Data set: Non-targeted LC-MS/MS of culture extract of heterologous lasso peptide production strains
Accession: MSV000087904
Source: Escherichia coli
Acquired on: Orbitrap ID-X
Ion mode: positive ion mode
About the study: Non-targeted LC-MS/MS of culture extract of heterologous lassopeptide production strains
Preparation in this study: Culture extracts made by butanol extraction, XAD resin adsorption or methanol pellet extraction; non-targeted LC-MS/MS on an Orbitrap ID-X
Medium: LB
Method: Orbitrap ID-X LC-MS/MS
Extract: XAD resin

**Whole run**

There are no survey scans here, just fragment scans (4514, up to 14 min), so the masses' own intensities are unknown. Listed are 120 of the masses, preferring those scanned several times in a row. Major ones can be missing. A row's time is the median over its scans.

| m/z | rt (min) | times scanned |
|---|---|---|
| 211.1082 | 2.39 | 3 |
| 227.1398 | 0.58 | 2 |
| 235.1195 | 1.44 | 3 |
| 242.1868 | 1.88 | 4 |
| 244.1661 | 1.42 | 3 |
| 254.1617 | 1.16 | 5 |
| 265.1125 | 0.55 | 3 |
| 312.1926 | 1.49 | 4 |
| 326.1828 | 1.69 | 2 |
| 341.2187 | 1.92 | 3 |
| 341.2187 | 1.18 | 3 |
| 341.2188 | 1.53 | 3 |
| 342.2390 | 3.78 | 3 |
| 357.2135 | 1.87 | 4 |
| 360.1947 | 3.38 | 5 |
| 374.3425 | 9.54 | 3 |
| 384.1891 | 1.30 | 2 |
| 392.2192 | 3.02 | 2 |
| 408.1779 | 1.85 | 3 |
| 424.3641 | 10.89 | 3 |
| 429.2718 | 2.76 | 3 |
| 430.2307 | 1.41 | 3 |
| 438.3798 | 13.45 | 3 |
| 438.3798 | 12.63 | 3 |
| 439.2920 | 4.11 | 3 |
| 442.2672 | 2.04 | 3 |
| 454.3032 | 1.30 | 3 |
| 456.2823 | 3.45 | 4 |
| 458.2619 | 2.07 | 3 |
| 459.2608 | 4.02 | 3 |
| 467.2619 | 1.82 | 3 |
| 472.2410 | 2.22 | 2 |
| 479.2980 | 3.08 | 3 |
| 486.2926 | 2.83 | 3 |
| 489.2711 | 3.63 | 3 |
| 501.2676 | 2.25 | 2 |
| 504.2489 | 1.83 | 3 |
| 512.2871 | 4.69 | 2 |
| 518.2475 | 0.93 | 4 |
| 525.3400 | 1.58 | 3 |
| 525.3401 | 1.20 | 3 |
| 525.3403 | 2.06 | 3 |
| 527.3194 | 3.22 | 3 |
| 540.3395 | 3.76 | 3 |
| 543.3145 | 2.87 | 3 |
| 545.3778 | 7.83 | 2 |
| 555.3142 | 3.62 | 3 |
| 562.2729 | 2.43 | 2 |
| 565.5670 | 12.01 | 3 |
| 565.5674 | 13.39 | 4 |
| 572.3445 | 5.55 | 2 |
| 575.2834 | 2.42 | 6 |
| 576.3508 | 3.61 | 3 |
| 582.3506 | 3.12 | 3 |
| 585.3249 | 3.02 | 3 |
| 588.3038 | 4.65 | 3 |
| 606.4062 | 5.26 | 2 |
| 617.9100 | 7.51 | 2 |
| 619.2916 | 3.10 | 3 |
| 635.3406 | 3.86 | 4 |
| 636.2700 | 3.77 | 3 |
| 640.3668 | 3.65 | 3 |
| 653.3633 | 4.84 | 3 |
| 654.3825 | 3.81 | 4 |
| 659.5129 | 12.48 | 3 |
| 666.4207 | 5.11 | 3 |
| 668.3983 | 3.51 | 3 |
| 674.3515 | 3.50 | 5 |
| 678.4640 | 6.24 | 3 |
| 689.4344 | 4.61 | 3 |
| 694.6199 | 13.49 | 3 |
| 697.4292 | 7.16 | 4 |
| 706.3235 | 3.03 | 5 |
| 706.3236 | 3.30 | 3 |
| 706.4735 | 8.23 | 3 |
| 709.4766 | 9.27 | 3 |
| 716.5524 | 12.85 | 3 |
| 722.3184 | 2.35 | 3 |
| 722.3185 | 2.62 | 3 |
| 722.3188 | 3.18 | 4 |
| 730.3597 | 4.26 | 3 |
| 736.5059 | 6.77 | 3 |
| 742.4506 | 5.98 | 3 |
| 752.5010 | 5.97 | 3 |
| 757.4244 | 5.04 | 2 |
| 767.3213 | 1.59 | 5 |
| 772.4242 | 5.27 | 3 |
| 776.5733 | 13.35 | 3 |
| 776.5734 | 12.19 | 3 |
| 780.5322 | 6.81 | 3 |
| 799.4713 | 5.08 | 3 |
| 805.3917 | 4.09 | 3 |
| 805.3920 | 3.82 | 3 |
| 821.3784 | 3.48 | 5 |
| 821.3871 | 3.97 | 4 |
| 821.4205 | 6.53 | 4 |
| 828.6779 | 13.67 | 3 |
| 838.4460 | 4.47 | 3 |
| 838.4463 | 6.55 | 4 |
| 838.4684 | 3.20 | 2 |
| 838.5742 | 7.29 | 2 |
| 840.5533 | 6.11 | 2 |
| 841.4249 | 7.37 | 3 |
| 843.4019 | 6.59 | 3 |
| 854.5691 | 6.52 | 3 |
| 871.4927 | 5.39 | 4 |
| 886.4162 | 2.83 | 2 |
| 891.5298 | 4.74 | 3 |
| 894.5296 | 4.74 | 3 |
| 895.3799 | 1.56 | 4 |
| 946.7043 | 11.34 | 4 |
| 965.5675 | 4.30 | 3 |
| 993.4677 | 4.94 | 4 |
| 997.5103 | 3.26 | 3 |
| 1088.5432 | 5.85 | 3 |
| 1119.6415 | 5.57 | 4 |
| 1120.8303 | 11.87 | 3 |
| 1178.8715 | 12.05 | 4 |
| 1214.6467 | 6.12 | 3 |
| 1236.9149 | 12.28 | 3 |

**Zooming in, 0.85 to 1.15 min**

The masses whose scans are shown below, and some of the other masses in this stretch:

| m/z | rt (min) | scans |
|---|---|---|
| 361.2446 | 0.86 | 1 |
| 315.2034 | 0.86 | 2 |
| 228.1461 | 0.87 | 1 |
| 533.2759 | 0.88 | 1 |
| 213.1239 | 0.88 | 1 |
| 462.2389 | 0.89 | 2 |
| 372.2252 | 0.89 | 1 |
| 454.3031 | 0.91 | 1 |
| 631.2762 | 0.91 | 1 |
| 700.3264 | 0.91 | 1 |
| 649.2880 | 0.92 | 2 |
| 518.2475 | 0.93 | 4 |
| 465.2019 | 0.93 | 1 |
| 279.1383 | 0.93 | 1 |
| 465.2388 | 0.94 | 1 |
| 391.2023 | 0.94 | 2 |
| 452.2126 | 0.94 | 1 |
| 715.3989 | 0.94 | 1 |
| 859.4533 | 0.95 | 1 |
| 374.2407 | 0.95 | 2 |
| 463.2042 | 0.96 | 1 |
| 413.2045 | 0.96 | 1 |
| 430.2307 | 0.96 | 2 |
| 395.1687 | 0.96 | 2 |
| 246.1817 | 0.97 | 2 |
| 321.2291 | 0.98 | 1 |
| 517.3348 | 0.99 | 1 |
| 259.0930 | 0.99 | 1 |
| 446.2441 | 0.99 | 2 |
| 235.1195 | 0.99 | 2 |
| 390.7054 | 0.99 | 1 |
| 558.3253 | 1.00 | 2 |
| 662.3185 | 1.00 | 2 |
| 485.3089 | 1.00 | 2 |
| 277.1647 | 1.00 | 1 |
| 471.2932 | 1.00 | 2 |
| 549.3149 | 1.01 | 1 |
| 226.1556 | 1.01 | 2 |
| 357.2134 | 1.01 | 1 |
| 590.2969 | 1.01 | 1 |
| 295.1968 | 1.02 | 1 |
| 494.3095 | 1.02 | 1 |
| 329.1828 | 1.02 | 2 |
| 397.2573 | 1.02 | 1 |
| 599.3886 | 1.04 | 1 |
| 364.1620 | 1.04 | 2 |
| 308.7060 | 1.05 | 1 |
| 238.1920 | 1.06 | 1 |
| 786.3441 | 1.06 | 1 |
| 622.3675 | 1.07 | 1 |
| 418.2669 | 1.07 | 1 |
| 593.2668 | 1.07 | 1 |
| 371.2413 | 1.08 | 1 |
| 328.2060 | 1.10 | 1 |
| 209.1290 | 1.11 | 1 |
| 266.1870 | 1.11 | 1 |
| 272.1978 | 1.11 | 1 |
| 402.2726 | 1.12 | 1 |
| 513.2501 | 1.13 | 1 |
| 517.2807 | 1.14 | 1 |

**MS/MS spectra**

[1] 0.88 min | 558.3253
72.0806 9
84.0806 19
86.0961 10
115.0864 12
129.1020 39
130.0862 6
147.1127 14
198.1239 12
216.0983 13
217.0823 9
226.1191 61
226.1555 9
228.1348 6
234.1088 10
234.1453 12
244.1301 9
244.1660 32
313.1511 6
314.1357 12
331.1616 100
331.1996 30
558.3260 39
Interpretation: Likely formula C24H43N7O8 ([M+H]+, ion C24H44N7O8+). Likely class: Carboxylic acids and derivatives.
Possible structures for C24H43N7O8 [M+H]+ (probability): 0.19 CC(C)C(NC(=O)C(N)CCCCN)C(=O)N1CCCC1C(=O)NC(CCC(N)=O)C(=O)NC(CO)C(=O)O (in silico); 0.81 none of these
Peak formulas, by exact mass: m/z 72.0806 C4H10N+; m/z 84.0806 C5H10N+; m/z 86.0961 C5H12N+; m/z 115.0864 C5H11N2O+; m/z 129.1020 C6H13N2O+; m/z 130.0862 C6H12NO2+; m/z 147.1127 C6H15N2O2+; m/z 198.1239 C9H16N3O2+; m/z 216.0983 C8H14N3O4+; m/z 217.0823 C8H13N2O5+; m/z 226.1191 C10H16N3O3+; m/z 226.1555 C11H20N3O2+; m/z 228.1348 C10H18N3O3+; m/z 234.1088 C8H16N3O5+; m/z 244.1660 C11H22N3O3+; m/z 313.1511 C13H21N4O5+; m/z 314.1357 C13H20N3O6+; m/z 331.1616 C13H23N4O6+; m/z 558.3260 C24H44N7O8+ (precursor)

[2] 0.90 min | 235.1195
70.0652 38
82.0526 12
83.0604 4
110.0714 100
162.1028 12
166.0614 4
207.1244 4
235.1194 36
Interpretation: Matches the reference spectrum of Cyclo(his-pro). Formula C11H14N4O2, ion [M+H]+, structure C1(Cc2cnc[nH]2)NC(=O)C2CCCN2C1=O.
Peak formulas, by exact mass: m/z 70.0652 C4H8N+; m/z 83.0604 C4H7N2+; m/z 110.0714 C5H8N3+; m/z 162.1028 C9H12N3+ loss of C2H3NO2; m/z 166.0614 C7H8N3O2+ loss of C4H7N; m/z 207.1244 C10H15N4O+ loss of CO; m/z 235.1194 C11H15N4O2+ (precursor)

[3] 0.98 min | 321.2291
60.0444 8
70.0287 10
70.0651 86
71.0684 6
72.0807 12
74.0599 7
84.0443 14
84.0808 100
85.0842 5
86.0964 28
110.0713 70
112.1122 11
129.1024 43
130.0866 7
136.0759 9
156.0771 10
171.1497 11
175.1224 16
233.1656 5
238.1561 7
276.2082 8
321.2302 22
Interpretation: Best ion formula, uncertain: C17H29N4O2+. This ion alone may not settle the call.
Peak formulas, by exact mass: m/z 60.0444 C2H6NO+; m/z 70.0287 C3H4NO+; m/z 70.0651 C4H8N+; m/z 72.0807 C4H10N+; m/z 74.0599 C3H8NO+; m/z 84.0443 C4H6NO+; m/z 84.0808 C5H10N+; m/z 86.0964 C5H12N+; m/z 110.0713 C5H8N3+; m/z 112.1122 C7H14N+; m/z 129.1024 C6H13N2O+; m/z 130.0866 C6H12NO2+; m/z 136.0759 C8H10NO+; m/z 156.0771 C6H10N3O2+; m/z 171.1497 C9H19N2O+; m/z 175.1224 C11H15N2+; m/z 233.1656 C14H21N2O+ loss of C3H8N2O; m/z 238.1561 C12H20N3O2+ loss of C5H9N; m/z 276.2082 C16H26N3O+ loss of CH3NO; m/z 321.2302 C17H29N4O2+ (precursor)

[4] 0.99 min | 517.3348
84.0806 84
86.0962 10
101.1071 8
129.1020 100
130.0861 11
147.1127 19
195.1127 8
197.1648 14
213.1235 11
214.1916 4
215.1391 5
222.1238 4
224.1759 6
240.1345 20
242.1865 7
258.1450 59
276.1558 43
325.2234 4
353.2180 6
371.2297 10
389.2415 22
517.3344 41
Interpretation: Likely formula C23H44N6O7 ([M+H]+, ion C23H45N6O7+).
Peak formulas, by exact mass: m/z 84.0806 C5H10N+; m/z 86.0962 C5H12N+; m/z 101.1071 C5H13N2+; m/z 129.1020 C6H13N2O+; m/z 130.0861 C6H12NO2+; m/z 147.1127 C6H15N2O2+; m/z 195.1127 C10H15N2O2+; m/z 197.1648 C11H21N2O+; m/z 213.1235 C10H17N2O3+; m/z 215.1391 C10H19N2O3+; m/z 222.1238 C11H16N3O2+; m/z 224.1759 C12H22N3O+; m/z 240.1345 C11H18N3O3+; m/z 242.1865 C12H24N3O2+; m/z 258.1450 C11H20N3O4+; m/z 276.1558 C11H22N3O5+; m/z 353.2180 C17H29N4O4+; m/z 371.2297 C17H31N4O5+; m/z 517.3344 C23H45N6O7+ (precursor)

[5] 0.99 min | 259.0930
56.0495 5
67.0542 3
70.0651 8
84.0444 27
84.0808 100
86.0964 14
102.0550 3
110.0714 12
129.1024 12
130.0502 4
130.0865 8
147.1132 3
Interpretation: Composition C10H15N2O6+; not identified further.
Possible structures (probability): 0.12 .gamma.-Glutamyl-L-glutamic Acid, NC(CCC(=O)NC(CCC(=O)O)C(=O)O)C(=O)O as [M+H-H2O]+; 0.06 Glu-glu, NC(CCC(=O)O)C(=O)NC(CCC(=O)O)C(=O)O as [M+H-H2O]+; 0.05 PyroGlu-Glu, O=C(O)CCC(NC(=O)C1CCC(=O)N1)C(=O)O as [M+H]+; 0.77 none of these
Peak formulas, by exact mass: m/z 56.0495 C3H6N+; m/z 70.0651 C4H8N+; m/z 84.0444 C4H6NO+; m/z 84.0808 C5H10N+; m/z 86.0964 C5H12N+; m/z 129.1024 C6H13N2O+; m/z 130.0502 C5H8NO3+; m/z 130.0865 C6H12NO2+

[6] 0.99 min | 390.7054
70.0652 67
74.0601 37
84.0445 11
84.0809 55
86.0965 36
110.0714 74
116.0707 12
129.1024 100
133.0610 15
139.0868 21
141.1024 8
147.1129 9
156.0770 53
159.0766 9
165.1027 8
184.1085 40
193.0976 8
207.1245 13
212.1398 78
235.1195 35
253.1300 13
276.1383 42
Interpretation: Fragments with one fitting formula: 165.1027 C9H13N2O+, 159.0766 C6H11N2O3+, 156.0770 C6H10N3O2+, 147.1129 C6H15N2O2+, 141.1024 C7H13N2O+, 139.0868 C7H11N2O+, 129.1024 C6H13N2O+, 116.0707 C5H10NO2+, 110.0714 C5H8N3+, 86.0965 C5H12N+, 84.0809 C5H10N+, 84.0445 C4H6NO+, 74.0601 C3H8NO+, 70.0652 C4H8N+.

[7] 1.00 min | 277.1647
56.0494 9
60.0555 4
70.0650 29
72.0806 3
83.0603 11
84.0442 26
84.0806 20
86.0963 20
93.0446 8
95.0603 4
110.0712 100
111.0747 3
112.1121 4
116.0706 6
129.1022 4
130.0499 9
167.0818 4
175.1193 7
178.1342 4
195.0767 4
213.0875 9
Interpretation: Fragments with one fitting formula: 116.0706 C5H10NO2+, 110.0712 C5H8N3+, 93.0446 C5H5N2+, 86.0963 C5H12N+, 84.0806 C5H10N+, 84.0442 C4H6NO+, 83.0603 C4H7N2+, 70.0650 C4H8N+, 56.0494 C3H6N+.

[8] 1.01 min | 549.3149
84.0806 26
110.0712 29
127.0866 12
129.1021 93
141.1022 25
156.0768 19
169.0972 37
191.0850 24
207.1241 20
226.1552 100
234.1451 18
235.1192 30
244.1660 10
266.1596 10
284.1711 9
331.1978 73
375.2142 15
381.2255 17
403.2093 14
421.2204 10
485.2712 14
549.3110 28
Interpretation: Fragments with one fitting formula: 169.0972 C8H13N2O2+, 156.0768 C6H10N3O2+, 141.1022 C7H13N2O+, 129.1021 C6H13N2O+, 127.0866 C6H11N2O+, 110.0712 C5H8N3+, 84.0806 C5H10N+. Ranked ion formulas (unconfirmed): C24H45N4O10+, score 0.09.

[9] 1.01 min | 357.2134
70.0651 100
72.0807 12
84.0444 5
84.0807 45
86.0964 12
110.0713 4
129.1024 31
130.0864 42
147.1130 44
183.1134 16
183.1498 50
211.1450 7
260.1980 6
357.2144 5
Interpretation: Likely formula C16H28N4O5 ([M+H]+, ion C16H29N4O5+).
Possible structures for C16H28N4O5 [M+H]+ (probability): 0.23 PyroGlu-Val-Lys, CC(C)C(NC(=O)C1CCC(=O)N1)C(=O)NC(CCCCN)C(=O)O; 0.77 none of these
Peak formulas, by exact mass: m/z 70.0651 C4H8N+; m/z 72.0807 C4H10N+; m/z 84.0444 C4H6NO+; m/z 84.0807 C5H10N+; m/z 86.0964 C5H12N+; m/z 110.0713 C5H8N3+; m/z 129.1024 C6H13N2O+; m/z 130.0864 C6H12NO2+; m/z 147.1130 C6H15N2O2+; m/z 183.1134 C9H15N2O2+; m/z 183.1498 C10H19N2O+; m/z 211.1450 C11H19N2O2+; m/z 260.1980 C12H26N3O3+ loss of C4H3NO2; m/z 357.2144 C16H29N4O5+ (precursor)

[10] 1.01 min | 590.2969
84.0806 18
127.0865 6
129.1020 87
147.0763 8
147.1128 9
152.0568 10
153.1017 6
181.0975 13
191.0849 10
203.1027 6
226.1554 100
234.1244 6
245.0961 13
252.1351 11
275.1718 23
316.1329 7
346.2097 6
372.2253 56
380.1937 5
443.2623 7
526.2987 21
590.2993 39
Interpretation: Fragments with one fitting formula: 147.1128 C6H15N2O2+, 147.0763 C5H11N2O3+, 127.0865 C6H11N2O+, 84.0806 C5H10N+.

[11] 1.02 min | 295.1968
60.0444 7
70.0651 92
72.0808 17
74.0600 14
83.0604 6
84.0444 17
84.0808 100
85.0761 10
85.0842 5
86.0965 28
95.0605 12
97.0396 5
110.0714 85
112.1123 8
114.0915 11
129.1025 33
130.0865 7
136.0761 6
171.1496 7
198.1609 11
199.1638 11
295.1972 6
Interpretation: Fragments with one fitting formula: 130.0865 C6H12NO2+, 129.1025 C6H13N2O+, 114.0915 C6H12NO+, 112.1123 C7H14N+, 110.0714 C5H8N3+, 95.0605 C5H7N2+, 86.0965 C5H12N+, 85.0761 C4H9N2+, 84.0808 C5H10N+, 84.0444 C4H6NO+, 83.0604 C4H7N2+, 74.0600 C3H8NO+, 72.0808 C4H10N+, 70.0651 C4H8N+, 60.0444 C2H6NO+.

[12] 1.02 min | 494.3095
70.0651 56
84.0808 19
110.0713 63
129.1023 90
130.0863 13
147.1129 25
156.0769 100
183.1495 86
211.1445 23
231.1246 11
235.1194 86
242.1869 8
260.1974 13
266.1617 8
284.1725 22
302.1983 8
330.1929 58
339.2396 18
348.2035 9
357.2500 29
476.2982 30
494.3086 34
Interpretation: Likely formula C23H39N7O5 ([M+H]+, ion C23H40N7O5+). Likely class: Polypeptides.
Peak formulas, by exact mass: m/z 70.0651 C4H8N+; m/z 84.0808 C5H10N+; m/z 110.0713 C5H8N3+; m/z 129.1023 C6H13N2O+; m/z 130.0863 C6H12NO2+; m/z 147.1129 C6H15N2O2+; m/z 156.0769 C6H10N3O2+; m/z 183.1495 C10H19N2O+; m/z 211.1445 C11H19N2O2+; m/z 231.1246 C12H15N4O+; m/z 235.1194 C11H15N4O2+; m/z 242.1869 C12H24N3O2+; m/z 260.1974 C12H26N3O3+; m/z 266.1617 C12H20N5O2+; m/z 284.1725 C12H22N5O3+; m/z 302.1983 C16H24N5O+; m/z 330.1929 C17H24N5O2+; m/z 339.2396 C17H31N4O3+; m/z 348.2035 C17H26N5O3+; m/z 357.2500 C17H33N4O4+; m/z 476.2982 C23H38N7O4+ loss of H2O; m/z 494.3086 C23H40N7O5+ (precursor)

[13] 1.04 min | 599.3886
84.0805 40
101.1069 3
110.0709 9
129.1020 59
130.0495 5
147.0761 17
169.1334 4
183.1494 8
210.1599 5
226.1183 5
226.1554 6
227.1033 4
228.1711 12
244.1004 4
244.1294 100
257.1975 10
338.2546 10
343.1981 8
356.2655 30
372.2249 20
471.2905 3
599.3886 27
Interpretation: Fragments with one fitting formula: 147.0761 C5H11N2O3+, 110.0709 C5H8N3+, 84.0805 C5H10N+.

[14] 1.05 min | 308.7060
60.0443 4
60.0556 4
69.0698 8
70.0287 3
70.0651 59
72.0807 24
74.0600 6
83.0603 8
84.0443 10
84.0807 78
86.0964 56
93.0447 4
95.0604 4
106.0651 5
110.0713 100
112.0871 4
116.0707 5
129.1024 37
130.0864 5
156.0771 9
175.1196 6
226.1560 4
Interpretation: Fragments with one fitting formula: 106.0651 C7H8N+, 86.0964 C5H12N+, 84.0807 C5H10N+, 84.0443 C4H6NO+, 83.0603 C4H7N2+, 74.0600 C3H8NO+, 72.0807 C4H10N+, 70.0651 C4H8N+, 69.0698 C5H9+.

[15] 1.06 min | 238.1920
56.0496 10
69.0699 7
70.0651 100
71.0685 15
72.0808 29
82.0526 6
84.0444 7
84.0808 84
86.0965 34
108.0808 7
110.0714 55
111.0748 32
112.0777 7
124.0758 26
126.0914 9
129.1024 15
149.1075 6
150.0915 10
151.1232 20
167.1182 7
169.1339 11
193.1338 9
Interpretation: Fragments with one fitting formula: 169.1339 C9H17N2O+, 167.1182 C9H15N2O+, 151.1232 C9H15N2+, 150.0915 C9H12NO+, 149.1075 C9H13N2+, 129.1024 C6H13N2O+, 126.0914 C7H12NO+, 124.0758 C7H10NO+, 110.0714 C5H8N3+, 108.0808 C7H10N+, 86.0965 C5H12N+, 84.0808 C5H10N+, 84.0444 C4H6NO+, 72.0808 C4H10N+, 70.0651 C4H8N+, 69.0699 C5H9+, 56.0496 C3H6N+. Ranked ion formulas (unconfirmed): C13H24N3O+, score 0.30.

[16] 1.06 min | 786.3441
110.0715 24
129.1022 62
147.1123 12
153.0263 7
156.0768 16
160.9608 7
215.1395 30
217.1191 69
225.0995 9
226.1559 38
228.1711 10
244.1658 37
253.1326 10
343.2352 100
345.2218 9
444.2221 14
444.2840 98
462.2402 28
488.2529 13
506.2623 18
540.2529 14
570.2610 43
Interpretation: Fragments with one fitting formula: 156.0768 C6H10N3O2+, 147.1123 C6H15N2O2+, 129.1022 C6H13N2O+, 110.0715 C5H8N3+.

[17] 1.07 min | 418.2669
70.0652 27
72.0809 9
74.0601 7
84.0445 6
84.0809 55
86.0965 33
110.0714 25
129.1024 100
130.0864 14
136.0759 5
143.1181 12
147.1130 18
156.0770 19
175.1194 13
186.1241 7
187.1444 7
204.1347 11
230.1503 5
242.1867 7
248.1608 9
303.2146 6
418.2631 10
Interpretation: Likely formula C18H35N5O6 ([M+H]+, ion C18H36N5O6+). Likely class: Polypeptides.
Peak formulas, by exact mass: m/z 70.0652 C4H8N+; m/z 72.0809 C4H10N+; m/z 74.0601 C3H8NO+; m/z 84.0445 C4H6NO+; m/z 84.0809 C5H10N+; m/z 86.0965 C5H12N+; m/z 110.0714 C5H8N3+; m/z 129.1024 C6H13N2O+; m/z 130.0864 C6H12NO2+; m/z 136.0759 C8H10NO+; m/z 143.1181 C7H15N2O+; m/z 147.1130 C6H15N2O2+; m/z 156.0770 C6H10N3O2+; m/z 175.1194 C6H15N4O2+; m/z 186.1241 C8H16N3O2+; m/z 187.1444 C9H19N2O2+; m/z 204.1347 C8H18N3O3+; m/z 230.1503 C10H20N3O3+; m/z 242.1867 C12H24N3O2+; m/z 248.1608 C10H22N3O4+; m/z 418.2631 C18H36N5O6+ (precursor)

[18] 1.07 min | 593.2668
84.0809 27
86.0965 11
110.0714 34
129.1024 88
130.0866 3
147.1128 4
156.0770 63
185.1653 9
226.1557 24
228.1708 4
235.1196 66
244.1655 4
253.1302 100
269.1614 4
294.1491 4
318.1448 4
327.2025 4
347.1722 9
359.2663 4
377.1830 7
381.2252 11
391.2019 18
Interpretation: Fragments with one fitting formula: 156.0770 C6H10N3O2+, 129.1024 C6H13N2O+, 110.0714 C5H8N3+, 86.0965 C5H12N+, 84.0809 C5H10N+.

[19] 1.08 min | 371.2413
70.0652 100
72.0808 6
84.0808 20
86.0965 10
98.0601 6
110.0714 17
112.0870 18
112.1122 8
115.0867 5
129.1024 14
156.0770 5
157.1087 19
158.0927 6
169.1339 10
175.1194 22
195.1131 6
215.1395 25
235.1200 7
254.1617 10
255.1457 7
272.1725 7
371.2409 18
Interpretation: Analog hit: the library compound | CCC(C)C(N)C(=O)N1CCCC1C(=O)NC(CCCN=C(N)N)C(=O)O | [M+H]+ | delta -14.0157 | -CH2. So [M+H]+ of C16H30N6O4. The scaffold is a hypothesis.
Peak formulas, by exact mass: m/z 70.0652 C4H8N+; m/z 72.0808 C4H10N+; m/z 84.0808 C5H10N+; m/z 86.0965 C5H12N+; m/z 98.0601 C5H8NO+; m/z 110.0714 C5H8N3+; m/z 112.0870 C5H10N3+; m/z 115.0867 C5H11N2O+; m/z 157.1087 C6H13N4O+; m/z 158.0927 C6H12N3O2+; m/z 169.1339 C9H17N2O+; m/z 175.1194 C6H15N4O2+; m/z 195.1131 C10H15N2O2+; m/z 215.1395 C10H19N2O3+; m/z 254.1617 C11H20N5O2+; m/z 255.1457 C11H19N4O3+; m/z 272.1725 C11H22N5O3+ loss of C5H9NO; m/z 371.2409 C16H31N6O4+ (precursor)

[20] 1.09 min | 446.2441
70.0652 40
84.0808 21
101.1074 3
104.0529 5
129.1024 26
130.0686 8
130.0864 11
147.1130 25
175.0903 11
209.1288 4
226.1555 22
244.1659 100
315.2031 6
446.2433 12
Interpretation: Likely formula C19H35N5O5S ([M+H]+, ion C19H36N5O5S+).
Possible structures for C19H35N5O5S [M+H]+ (probability): 0.23 CSCCC(N)C(=O)NC(C)C(=O)N1CCCC1C(=O)NC(CCCCN)C(=O)O (in silico); 0.77 none of these
Peak formulas, by exact mass: m/z 70.0652 C4H8N+; m/z 84.0808 C5H10N+; m/z 104.0529 C4H10NS+; m/z 129.1024 C6H13N2O+; m/z 130.0686 C6H12NS+; m/z 130.0864 C6H12NO2+; m/z 147.1130 C6H15N2O2+; m/z 175.0903 C7H15N2OS+; m/z 226.1555 C11H20N3O2+; m/z 244.1659 C11H22N3O3+; m/z 315.2031 C14H27N4O4+; m/z 446.2433 C19H36N5O5S+ (precursor)

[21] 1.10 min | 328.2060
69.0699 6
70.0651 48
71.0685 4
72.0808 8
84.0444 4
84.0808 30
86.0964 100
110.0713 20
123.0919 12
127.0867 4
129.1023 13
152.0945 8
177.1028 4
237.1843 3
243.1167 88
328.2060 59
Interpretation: Ranked ion formulas (unconfirmed): C24H26N+, score 0.51; C16H30N3O2S+, score 0.16. Under C24H26N+: fragment formulas: 243.1167 C19H15+, 86.0964 C5H12N+, 84.0808 C5H10N+, 72.0808 C4H10N+, 70.0651 C4H8N+, 69.0699 C5H9+.

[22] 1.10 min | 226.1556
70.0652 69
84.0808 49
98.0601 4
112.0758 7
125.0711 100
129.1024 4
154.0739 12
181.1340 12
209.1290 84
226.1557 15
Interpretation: Composition C11H20N3O2+; not identified further. Likely class: Carboxylic acids and derivatives.
Peak formulas, by exact mass: m/z 70.0652 C4H8N+; m/z 84.0808 C5H10N+; m/z 98.0601 C5H8NO+; m/z 112.0758 C6H10NO+; m/z 125.0711 C6H9N2O+; m/z 154.0739 C7H10N2O2+•; m/z 181.1340 C10H17N2O+ loss of CH3NO; m/z 209.1290 C11H17N2O2+ loss of NH3; m/z 226.1557 C11H20N3O2+ (precursor)

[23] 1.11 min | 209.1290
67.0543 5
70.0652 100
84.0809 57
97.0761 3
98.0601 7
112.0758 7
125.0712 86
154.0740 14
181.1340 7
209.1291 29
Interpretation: Composition C11H17N2O2+; not identified further. May be an in-source fragment.
Peak formulas, by exact mass: m/z 67.0543 C5H7+; m/z 70.0652 C4H8N+; m/z 84.0809 C5H10N+; m/z 98.0601 C5H8NO+; m/z 112.0758 C6H10NO+ loss of C5H7NO; m/z 125.0712 C6H9N2O+ loss of C5H8O; m/z 154.0740 C7H10N2O2+•; m/z 181.1340 C10H17N2O+ loss of CO; m/z 209.1291 C11H17N2O2+ (precursor)

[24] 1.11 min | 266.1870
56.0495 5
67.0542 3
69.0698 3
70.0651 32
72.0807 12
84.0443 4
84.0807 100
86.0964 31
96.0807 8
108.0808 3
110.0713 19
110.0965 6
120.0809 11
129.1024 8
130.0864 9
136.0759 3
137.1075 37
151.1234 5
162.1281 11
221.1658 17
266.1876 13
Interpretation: Mass differences fit CH3NO to 221.1658. Ranked ion formulas (unconfirmed): C14H24N3O2+, score 0.69. If right, neutral C14H23N3O2, [M+H]+. Under C14H24N3O2+: assigned ions: 221.1658 C13H21N2O+, 162.1281 C11H16N+, 151.1234 C9H15N2+, 137.1075 C8H13N2+, 130.0864 C6H12NO2+, 129.1024 C6H13N2O+, 120.0809 C8H10N+, 110.0965 C7H12N+, 110.0713 C5H8N3+, 96.0807 C6H10N+, 86.0964 C5H12N+, 84.0807 C5H10N+, 84.0443 C4H6NO+, 72.0807 C4H10N+, 70.0651 C4H8N+, 56.0495 C3H6N+.

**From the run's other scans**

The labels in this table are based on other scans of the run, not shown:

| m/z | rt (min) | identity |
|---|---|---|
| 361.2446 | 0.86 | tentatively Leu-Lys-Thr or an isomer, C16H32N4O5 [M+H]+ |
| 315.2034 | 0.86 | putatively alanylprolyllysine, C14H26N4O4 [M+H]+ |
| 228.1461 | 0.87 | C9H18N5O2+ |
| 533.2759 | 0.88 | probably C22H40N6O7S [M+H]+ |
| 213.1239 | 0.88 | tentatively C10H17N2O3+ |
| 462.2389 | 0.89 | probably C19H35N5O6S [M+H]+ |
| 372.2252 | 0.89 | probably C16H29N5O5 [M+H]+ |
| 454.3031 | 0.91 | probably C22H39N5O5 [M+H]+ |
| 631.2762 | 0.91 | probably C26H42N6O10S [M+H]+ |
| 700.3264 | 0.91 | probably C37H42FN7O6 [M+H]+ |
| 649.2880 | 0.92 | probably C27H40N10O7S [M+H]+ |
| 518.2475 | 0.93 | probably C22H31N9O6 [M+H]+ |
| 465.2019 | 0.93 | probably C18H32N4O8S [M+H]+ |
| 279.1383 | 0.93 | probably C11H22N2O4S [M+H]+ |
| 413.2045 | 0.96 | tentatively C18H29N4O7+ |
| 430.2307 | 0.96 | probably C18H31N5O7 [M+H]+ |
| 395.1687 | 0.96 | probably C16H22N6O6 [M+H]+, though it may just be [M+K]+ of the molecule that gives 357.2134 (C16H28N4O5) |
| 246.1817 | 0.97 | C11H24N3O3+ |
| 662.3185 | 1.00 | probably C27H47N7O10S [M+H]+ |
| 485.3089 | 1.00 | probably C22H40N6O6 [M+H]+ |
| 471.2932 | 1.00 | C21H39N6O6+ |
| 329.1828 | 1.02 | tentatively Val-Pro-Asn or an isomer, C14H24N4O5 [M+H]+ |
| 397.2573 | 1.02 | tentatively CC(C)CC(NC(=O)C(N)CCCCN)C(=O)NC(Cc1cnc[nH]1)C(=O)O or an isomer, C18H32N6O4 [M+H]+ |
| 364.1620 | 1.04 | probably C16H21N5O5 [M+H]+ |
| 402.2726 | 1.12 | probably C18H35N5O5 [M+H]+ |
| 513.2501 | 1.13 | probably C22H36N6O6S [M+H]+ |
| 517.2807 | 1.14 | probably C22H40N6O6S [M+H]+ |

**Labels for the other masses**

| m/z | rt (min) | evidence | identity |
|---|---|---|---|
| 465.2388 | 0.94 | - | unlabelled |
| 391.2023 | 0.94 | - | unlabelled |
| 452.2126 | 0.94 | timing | probably [M+Na]+ of the molecule that gives 430.2307 (C18H31N5O7) |
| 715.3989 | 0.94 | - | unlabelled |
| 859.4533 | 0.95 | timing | probably [2M+H]+ of the molecule that gives 430.2307 (C18H31N5O7) |
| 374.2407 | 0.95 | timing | probably [M+NH4]+ of the molecule that gives 357.2134 (C16H28N4O5) |
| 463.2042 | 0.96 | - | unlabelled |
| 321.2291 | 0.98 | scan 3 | tentatively C17H29N4O2+ |
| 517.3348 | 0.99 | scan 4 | probably C23H44N6O7 [M+H]+ |
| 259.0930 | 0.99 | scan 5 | C10H15N2O6+ |
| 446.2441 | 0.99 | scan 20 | probably C19H35N5O5S [M+H]+ |
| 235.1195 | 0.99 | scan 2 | putatively Cyclo(his-pro), C11H14N4O2 [M+H]+ |
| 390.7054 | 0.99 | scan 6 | unlabelled |
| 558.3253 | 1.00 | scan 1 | probably C24H43N7O8 [M+H]+ |
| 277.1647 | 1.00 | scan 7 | unlabelled |
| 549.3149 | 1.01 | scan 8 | unlabelled |
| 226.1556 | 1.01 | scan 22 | C11H20N3O2+ |
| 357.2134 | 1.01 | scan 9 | probably C16H28N4O5 [M+H]+ |
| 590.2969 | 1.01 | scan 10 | unlabelled |
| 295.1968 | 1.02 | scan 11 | unlabelled |
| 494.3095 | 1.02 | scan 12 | probably C23H39N7O5 [M+H]+ |
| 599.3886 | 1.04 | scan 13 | unlabelled |
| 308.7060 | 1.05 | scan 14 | unlabelled |
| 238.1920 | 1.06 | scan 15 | unlabelled |
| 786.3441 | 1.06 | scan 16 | unlabelled |
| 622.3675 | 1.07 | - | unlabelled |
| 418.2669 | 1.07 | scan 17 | probably C18H35N5O6 [M+H]+ |
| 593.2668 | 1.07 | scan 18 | unlabelled |
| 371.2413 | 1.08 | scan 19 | probably C16H30N6O4 [M+H]+ |
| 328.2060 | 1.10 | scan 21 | unlabelled |
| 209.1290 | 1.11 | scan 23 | C11H17N2O2+ |
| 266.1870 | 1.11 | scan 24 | unlabelled |
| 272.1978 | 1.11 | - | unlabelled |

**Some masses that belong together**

- At 0.96 min, 3 masses probably come from one molecule, C18H31N5O7: 430.2307 [M+H]+, 452.2126 [M+Na]+ and 859.4533 [2M+H]+.
- At 1.01 min, 2 masses probably come from one molecule, C16H28N4O5: 357.2134 [M+H]+ and 374.2407 [M+NH4]+.